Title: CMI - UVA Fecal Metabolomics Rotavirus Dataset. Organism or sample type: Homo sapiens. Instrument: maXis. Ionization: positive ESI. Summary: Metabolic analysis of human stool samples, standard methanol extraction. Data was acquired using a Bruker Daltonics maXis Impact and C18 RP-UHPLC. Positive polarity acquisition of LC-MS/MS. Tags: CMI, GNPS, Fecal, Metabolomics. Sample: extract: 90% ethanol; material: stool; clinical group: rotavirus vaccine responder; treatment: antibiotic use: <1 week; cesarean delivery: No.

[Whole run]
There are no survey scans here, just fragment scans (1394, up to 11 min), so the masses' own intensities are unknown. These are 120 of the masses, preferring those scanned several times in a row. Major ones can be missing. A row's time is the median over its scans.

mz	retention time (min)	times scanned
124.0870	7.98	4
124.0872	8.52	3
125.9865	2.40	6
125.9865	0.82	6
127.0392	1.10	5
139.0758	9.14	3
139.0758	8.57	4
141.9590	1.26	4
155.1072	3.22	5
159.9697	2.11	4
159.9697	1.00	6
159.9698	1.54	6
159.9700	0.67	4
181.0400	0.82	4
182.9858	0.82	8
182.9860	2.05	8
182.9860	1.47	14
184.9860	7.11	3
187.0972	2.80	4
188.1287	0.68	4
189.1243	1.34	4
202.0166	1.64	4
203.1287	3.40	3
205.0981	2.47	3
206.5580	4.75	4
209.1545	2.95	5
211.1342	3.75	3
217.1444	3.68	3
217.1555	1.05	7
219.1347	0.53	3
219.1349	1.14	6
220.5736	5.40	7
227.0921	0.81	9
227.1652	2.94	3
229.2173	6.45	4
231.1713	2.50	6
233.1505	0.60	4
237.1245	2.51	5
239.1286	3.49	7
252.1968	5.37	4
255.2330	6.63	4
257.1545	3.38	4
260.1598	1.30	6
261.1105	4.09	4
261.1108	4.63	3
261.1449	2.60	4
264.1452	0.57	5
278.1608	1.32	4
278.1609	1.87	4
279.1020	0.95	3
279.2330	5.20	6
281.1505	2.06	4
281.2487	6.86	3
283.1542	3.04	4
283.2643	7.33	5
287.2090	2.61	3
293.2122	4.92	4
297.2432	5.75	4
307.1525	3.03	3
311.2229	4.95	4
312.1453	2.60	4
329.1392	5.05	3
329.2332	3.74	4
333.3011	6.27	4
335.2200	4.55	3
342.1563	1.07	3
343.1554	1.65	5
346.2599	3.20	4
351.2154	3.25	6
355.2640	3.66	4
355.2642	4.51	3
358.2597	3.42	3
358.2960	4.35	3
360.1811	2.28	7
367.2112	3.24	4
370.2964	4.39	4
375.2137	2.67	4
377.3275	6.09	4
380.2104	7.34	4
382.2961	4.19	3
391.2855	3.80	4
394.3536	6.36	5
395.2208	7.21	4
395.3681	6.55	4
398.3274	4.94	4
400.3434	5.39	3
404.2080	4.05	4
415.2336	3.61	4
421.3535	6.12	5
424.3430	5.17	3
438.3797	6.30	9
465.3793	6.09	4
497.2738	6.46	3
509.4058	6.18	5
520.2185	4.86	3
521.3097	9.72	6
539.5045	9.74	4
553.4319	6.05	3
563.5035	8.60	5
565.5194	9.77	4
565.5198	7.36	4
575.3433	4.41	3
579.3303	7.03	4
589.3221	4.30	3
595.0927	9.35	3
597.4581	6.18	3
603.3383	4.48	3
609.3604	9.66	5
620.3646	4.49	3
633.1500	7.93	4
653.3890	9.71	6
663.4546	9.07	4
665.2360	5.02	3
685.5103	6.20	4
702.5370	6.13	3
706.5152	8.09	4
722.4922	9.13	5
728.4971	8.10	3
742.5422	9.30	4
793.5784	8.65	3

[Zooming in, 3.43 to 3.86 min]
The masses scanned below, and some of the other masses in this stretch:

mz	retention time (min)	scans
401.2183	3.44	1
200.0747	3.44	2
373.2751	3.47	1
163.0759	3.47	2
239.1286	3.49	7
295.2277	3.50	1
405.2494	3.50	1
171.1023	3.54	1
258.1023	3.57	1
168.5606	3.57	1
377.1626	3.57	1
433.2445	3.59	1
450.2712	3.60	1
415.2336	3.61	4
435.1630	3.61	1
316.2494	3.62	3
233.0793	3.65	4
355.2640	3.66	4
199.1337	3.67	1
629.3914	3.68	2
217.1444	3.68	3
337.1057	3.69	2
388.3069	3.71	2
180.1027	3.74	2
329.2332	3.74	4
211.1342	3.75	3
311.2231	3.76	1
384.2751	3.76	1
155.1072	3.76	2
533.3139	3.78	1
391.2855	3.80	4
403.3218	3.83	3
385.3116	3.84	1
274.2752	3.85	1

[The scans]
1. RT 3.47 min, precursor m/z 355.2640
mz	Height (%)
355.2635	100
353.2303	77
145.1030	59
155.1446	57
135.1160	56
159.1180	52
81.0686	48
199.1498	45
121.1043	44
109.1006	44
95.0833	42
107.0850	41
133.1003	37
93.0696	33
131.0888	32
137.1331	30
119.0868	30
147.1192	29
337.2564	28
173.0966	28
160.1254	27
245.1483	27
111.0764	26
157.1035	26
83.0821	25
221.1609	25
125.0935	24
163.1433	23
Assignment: The ion is C24H35O2+. Some main peaks are unassigned, so the spectrum may be mixed.

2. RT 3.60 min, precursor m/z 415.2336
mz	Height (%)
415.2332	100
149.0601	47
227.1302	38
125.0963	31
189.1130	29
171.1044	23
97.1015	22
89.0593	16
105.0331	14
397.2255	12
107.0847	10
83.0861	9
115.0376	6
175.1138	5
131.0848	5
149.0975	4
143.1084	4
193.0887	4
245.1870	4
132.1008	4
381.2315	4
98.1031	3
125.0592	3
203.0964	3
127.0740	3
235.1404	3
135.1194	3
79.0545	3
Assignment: The ion is C21H35O8+. A better scan would help confirm this. (p = 0.92).
Peaks:
79.0545: C6H7+
83.0861: C6H11+
89.0593: C4H9O2+
97.1015: C7H13+
105.0331: C7H5O+
125.0592: C7H9O2+
125.0963: C8H13O+
149.0601: C9H9O2+
189.1130: C9H17O4+
415.2332: precursor

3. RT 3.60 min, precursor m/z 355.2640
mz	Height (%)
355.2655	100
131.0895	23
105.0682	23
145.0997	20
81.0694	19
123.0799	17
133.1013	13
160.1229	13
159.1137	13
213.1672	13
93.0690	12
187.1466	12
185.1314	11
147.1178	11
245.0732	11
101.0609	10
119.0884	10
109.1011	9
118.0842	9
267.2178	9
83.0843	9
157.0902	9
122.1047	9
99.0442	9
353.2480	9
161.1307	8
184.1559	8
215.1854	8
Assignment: The ion is C24H35O2+.

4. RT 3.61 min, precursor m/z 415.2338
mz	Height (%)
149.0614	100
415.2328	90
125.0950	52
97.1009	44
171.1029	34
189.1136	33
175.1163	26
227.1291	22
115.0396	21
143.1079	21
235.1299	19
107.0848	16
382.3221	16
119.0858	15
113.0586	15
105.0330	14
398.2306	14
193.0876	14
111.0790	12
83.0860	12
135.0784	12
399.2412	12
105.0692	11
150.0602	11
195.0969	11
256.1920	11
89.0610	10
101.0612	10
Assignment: The ion is C21H35O8+. A better scan would help confirm this.

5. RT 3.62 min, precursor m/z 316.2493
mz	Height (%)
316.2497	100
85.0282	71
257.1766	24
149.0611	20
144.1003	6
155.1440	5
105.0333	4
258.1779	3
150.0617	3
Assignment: The ion is C17H34NO4+. (p = 1.00). Likely class: Fatty Acyls.
Peaks:
85.0282: C4H5O2+
105.0333: C7H5O+
149.0611: C9H9O2+
155.1440: C10H19O+
316.2497: precursor

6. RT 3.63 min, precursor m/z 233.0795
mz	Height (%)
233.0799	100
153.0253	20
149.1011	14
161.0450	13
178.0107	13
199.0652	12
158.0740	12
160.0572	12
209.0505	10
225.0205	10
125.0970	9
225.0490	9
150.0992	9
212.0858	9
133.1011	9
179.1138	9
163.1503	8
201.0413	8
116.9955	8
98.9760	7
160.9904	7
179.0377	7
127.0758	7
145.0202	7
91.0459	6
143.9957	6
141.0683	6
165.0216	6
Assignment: Tentative composition C11H14NaO4+. A better scan would help confirm this.

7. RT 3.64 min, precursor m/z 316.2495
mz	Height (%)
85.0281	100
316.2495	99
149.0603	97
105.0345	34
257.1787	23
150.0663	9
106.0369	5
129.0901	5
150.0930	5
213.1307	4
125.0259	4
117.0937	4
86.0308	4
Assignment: The ion is C17H34NO4+. A better scan would help confirm this. (p = 0.98).
Peaks:
85.0281: C4H5O2+
105.0345: C7H5O+
149.0603: C9H9O2+
316.2495: precursor

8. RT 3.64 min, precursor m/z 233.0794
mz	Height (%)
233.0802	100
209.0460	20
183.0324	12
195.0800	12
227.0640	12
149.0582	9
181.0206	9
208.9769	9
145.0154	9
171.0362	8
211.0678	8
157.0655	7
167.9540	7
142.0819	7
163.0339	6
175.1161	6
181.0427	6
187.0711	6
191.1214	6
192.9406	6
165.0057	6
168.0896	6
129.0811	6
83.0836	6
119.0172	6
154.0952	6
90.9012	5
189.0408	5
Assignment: Tentative composition C11H14NaO4+. A better scan would help confirm this.

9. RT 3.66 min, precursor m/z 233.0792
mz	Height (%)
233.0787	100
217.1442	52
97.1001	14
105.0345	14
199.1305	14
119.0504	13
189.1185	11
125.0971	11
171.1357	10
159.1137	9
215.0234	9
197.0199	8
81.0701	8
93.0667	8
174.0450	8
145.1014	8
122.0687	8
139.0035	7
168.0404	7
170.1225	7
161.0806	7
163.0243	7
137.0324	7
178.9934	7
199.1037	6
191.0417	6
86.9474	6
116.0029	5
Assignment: Tentative composition C11H14NaO4+. A better scan would help confirm this.

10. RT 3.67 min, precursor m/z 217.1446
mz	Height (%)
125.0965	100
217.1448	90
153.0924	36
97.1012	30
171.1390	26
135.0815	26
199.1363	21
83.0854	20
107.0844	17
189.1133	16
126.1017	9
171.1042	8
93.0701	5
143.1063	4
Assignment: [M+H]+ of C11H20O4; best candidate, uncertain: azelaic acid monoethyl ester, CCOC(=O)CCCCCCCC(=O)O. (p = 0.54).
Ranked candidates for C11H20O4 [M+H]+:
azelaic acid monoethyl ester, CCOC(=O)CCCCCCCC(=O)O, p=0.54
Undecanedioic acid, O=C(O)CCCCCCCCCC(=O)O, p=0.03
other, p=0.43
Peaks:
83.0854: C6H11+
93.0701: C7H9+
97.1012: C7H13+
125.0965: C8H13O+
135.0815: C9H11O+
143.1063: C8H15O2+
153.0924: C9H13O2+
171.1390: C10H19O2+
189.1133: C9H17O4+
217.1448: precursor

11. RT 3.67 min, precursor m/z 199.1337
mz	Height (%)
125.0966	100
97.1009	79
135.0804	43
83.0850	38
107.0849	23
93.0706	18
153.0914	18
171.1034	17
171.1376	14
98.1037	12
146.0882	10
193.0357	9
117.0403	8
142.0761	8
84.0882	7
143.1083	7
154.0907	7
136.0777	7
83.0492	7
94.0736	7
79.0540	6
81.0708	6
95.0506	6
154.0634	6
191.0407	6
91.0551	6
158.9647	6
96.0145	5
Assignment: Comes out with scan 10, and the two masses fit one molecule, C11H20O4, as [M+H]+ there and [M+H-H2O]+ here. The ion is then C11H19O3+.
Ranked candidates for C11H20O4 [M+H-H2O]+:
azelaic acid monoethyl ester, CCOC(=O)CCCCCCCC(=O)O, p=0.30
other, p=0.70
Peaks:
79.0540: C6H7+
81.0708: C6H9+
83.0492: C5H7O+
83.0850: C6H11+
91.0551: C7H7+
93.0706: C7H9+
97.1009: C7H13+
107.0849: C8H11+
125.0966: C8H13O+
135.0804: C9H11O+
153.0914: C9H13O2+
171.1376: C10H19O2+

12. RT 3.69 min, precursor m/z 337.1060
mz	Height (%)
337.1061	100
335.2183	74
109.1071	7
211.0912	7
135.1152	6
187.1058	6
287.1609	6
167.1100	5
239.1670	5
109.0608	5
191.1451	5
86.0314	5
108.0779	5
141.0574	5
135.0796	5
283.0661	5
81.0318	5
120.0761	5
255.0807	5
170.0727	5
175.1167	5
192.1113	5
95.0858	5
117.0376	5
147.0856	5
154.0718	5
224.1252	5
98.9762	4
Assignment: Tentative composition C18H18NaO5+. A better scan would help confirm this.

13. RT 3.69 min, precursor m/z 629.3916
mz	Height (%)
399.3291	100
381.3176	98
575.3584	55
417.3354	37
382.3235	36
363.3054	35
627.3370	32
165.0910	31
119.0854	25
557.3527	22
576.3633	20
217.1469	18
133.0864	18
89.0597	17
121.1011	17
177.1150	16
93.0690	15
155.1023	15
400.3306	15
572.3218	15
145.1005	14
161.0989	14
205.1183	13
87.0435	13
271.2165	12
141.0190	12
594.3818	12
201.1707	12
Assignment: Tentative composition C33H57O11+.

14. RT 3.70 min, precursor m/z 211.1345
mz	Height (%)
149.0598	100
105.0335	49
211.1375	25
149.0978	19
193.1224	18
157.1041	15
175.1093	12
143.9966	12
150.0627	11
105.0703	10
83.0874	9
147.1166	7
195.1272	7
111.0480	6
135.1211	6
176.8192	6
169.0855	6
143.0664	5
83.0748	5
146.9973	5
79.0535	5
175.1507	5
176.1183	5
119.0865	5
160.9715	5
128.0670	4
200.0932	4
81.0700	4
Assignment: The ion is C12H19O3+. A better scan would help confirm this. (p = 0.95).
Peaks:
79.0535: C6H7+
81.0700: C6H9+
105.0335: C7H5O+
105.0703: C8H9+
119.0865: C9H11+
147.1166: C11H15+
149.0598: C9H9O2+
169.0855: C9H13O3+
193.1224: C12H17O2+

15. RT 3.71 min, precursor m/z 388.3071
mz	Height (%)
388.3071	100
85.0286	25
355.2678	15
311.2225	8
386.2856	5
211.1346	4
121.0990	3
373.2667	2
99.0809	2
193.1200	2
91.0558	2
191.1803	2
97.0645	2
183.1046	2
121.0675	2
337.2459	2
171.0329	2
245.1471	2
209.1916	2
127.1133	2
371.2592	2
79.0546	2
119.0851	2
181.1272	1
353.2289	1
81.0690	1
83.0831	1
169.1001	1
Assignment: Tentative composition C21H42NO5+. (p = 0.80). Likely class: Fatty Acyls.
Peaks:
79.0546: C6H7+
85.0286: C4H5O2+
97.0645: C6H9O+
99.0809: C6H11O+
119.0851: C9H11+
191.1803: C14H23+
311.2225: C18H31O4+
388.3071: precursor

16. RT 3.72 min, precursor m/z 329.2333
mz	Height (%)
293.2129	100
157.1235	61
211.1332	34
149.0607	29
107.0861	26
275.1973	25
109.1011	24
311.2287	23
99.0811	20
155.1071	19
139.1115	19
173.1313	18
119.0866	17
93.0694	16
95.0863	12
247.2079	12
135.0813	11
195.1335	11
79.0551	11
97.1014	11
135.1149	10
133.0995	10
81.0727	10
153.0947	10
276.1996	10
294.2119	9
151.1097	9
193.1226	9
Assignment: Tentatively the lipid FA 18:2;O3 (C18H32O5, [M+H]+). (p = 0.55).
Peaks:
79.0551: C6H7+
93.0694: C7H9+
95.0863: C7H11+
97.1014: C7H13+
99.0811: C6H11O+
107.0861: C8H11+
109.1011: C8H13+
119.0866: C9H11+
135.0813: C9H11O+
139.1115: C9H15O+
149.0607: C9H9O2+
155.1071: C9H15O2+
157.1235: C9H17O2+
211.1332: C12H19O3+
293.2129: C18H29O3+

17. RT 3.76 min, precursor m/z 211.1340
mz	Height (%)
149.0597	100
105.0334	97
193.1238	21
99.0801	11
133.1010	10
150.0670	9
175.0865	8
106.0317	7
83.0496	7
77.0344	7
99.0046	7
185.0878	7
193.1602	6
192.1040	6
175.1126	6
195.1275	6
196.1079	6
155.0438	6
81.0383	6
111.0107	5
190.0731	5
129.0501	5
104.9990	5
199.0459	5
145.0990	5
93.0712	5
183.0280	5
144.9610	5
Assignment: The ion is C12H19O3+. (p = 0.95).
Peaks:
83.0496: C5H7O+
99.0801: C6H11O+
105.0334: C7H5O+
133.1010: C10H13+
149.0597: C9H9O2+
175.1126: C12H15O+
193.1238: C12H17O2+

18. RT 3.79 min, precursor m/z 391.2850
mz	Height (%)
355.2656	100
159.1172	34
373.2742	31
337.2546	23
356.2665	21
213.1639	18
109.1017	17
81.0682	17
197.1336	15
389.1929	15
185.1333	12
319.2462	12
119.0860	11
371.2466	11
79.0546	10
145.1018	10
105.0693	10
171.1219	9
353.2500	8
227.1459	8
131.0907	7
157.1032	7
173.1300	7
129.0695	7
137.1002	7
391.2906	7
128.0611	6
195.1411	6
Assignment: The ion is C24H39O4+. (p = 1.00). Likely class: Steroids and steroid derivatives.
Ranked candidates for C24H38O4 [M+H]+:
3a,7k-chenodeoxy-cholic-acid, CC(CCC(=O)O)C1CCC2C3C(=O)CC4CC(O)CCC4(C)C3CCC12C, p=0.07
3beta-Hydroxy-11-oxo-5beta-cholan-24-oic Acid, CC(CCC(=O)O)C1CCC2C3CCC4CC(O)CCC4(C)C3C(=O)CC12C, p=0.07
7alpha-hydroxy-3-oxo-5beta-cholan-24-oate, CC(CCC(=O)O)C1CCC2C3C(O)CC4CC(=O)CCC4(C)C3CCC12C, p=0.04
other, p=0.82
Peaks:
79.0546: C6H7+
105.0693: C8H9+
109.1017: C8H13+
119.0860: C9H11+
129.0695: C10H9+
145.1018: C11H13+
159.1172: C12H15+
185.1333: C14H17+
197.1336: C15H17+
213.1639: C16H21+
337.2546: C24H33O+
355.2656: C24H35O2+
373.2742: C24H37O3+

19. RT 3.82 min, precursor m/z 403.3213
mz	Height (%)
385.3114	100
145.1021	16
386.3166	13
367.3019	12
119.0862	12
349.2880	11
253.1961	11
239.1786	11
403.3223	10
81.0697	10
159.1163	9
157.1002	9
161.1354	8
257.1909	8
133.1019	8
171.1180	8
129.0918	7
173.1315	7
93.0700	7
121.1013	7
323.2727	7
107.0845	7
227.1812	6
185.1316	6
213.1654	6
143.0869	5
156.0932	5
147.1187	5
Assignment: The ion is C26H43O3+. (p = 1.00).
Peaks:
81.0697: C6H9+
93.0700: C7H9+
119.0862: C9H11+
121.1013: C9H13+
129.0918: C7H13O2+
133.1019: C10H13+
145.1021: C11H13+
159.1163: C12H15+
171.1180: C13H15+
257.1909: C18H25O+
367.3019: C26H39O+
385.3114: C26H41O2+
403.3223: precursor

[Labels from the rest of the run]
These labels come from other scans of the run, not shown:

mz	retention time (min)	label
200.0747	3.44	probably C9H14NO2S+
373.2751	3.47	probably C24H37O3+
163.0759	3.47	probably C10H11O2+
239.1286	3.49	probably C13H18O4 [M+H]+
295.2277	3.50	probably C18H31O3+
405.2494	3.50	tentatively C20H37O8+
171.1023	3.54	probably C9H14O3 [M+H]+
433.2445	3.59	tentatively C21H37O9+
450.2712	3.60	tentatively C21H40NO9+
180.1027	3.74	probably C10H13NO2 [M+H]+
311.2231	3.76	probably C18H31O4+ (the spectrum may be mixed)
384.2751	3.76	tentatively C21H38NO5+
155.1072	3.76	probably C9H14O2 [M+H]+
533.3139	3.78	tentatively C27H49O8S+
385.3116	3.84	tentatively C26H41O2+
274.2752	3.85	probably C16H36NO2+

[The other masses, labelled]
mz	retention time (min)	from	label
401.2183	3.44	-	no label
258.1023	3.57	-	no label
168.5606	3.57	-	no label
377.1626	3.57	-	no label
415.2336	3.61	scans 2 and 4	probably C21H35O8+
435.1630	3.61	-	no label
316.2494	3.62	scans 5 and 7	C17H34NO4+
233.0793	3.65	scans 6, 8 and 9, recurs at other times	tentatively C11H14NaO4+ (perhaps background, or a peak's tail)
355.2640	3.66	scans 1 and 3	probably C24H35O2+ (the spectrum may be mixed)
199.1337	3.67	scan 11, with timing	probably [M+H-H2O]+ of the molecule that gives 217.1444 (tentatively azelaic acid monoethyl ester)
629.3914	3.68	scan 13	tentatively C33H57O11+
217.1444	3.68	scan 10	tentatively azelaic acid monoethyl ester, C11H20O4 [M+H]+
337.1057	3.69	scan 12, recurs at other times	tentatively C18H18NaO5+ (perhaps background, or a peak's tail)
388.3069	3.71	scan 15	tentatively C21H42NO5+
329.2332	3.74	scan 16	tentatively FA 18:2;O3, C18H32O5 [M+H]+
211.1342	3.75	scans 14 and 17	probably C12H19O3+
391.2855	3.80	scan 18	C24H39O4+
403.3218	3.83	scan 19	C26H43O3+

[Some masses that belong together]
- At 3.68 min, 2 masses probably come from one molecule, tentatively azelaic acid monoethyl ester (C11H20O4): 217.1444 [M+H]+ and 199.1337 [M+H-H2O]+.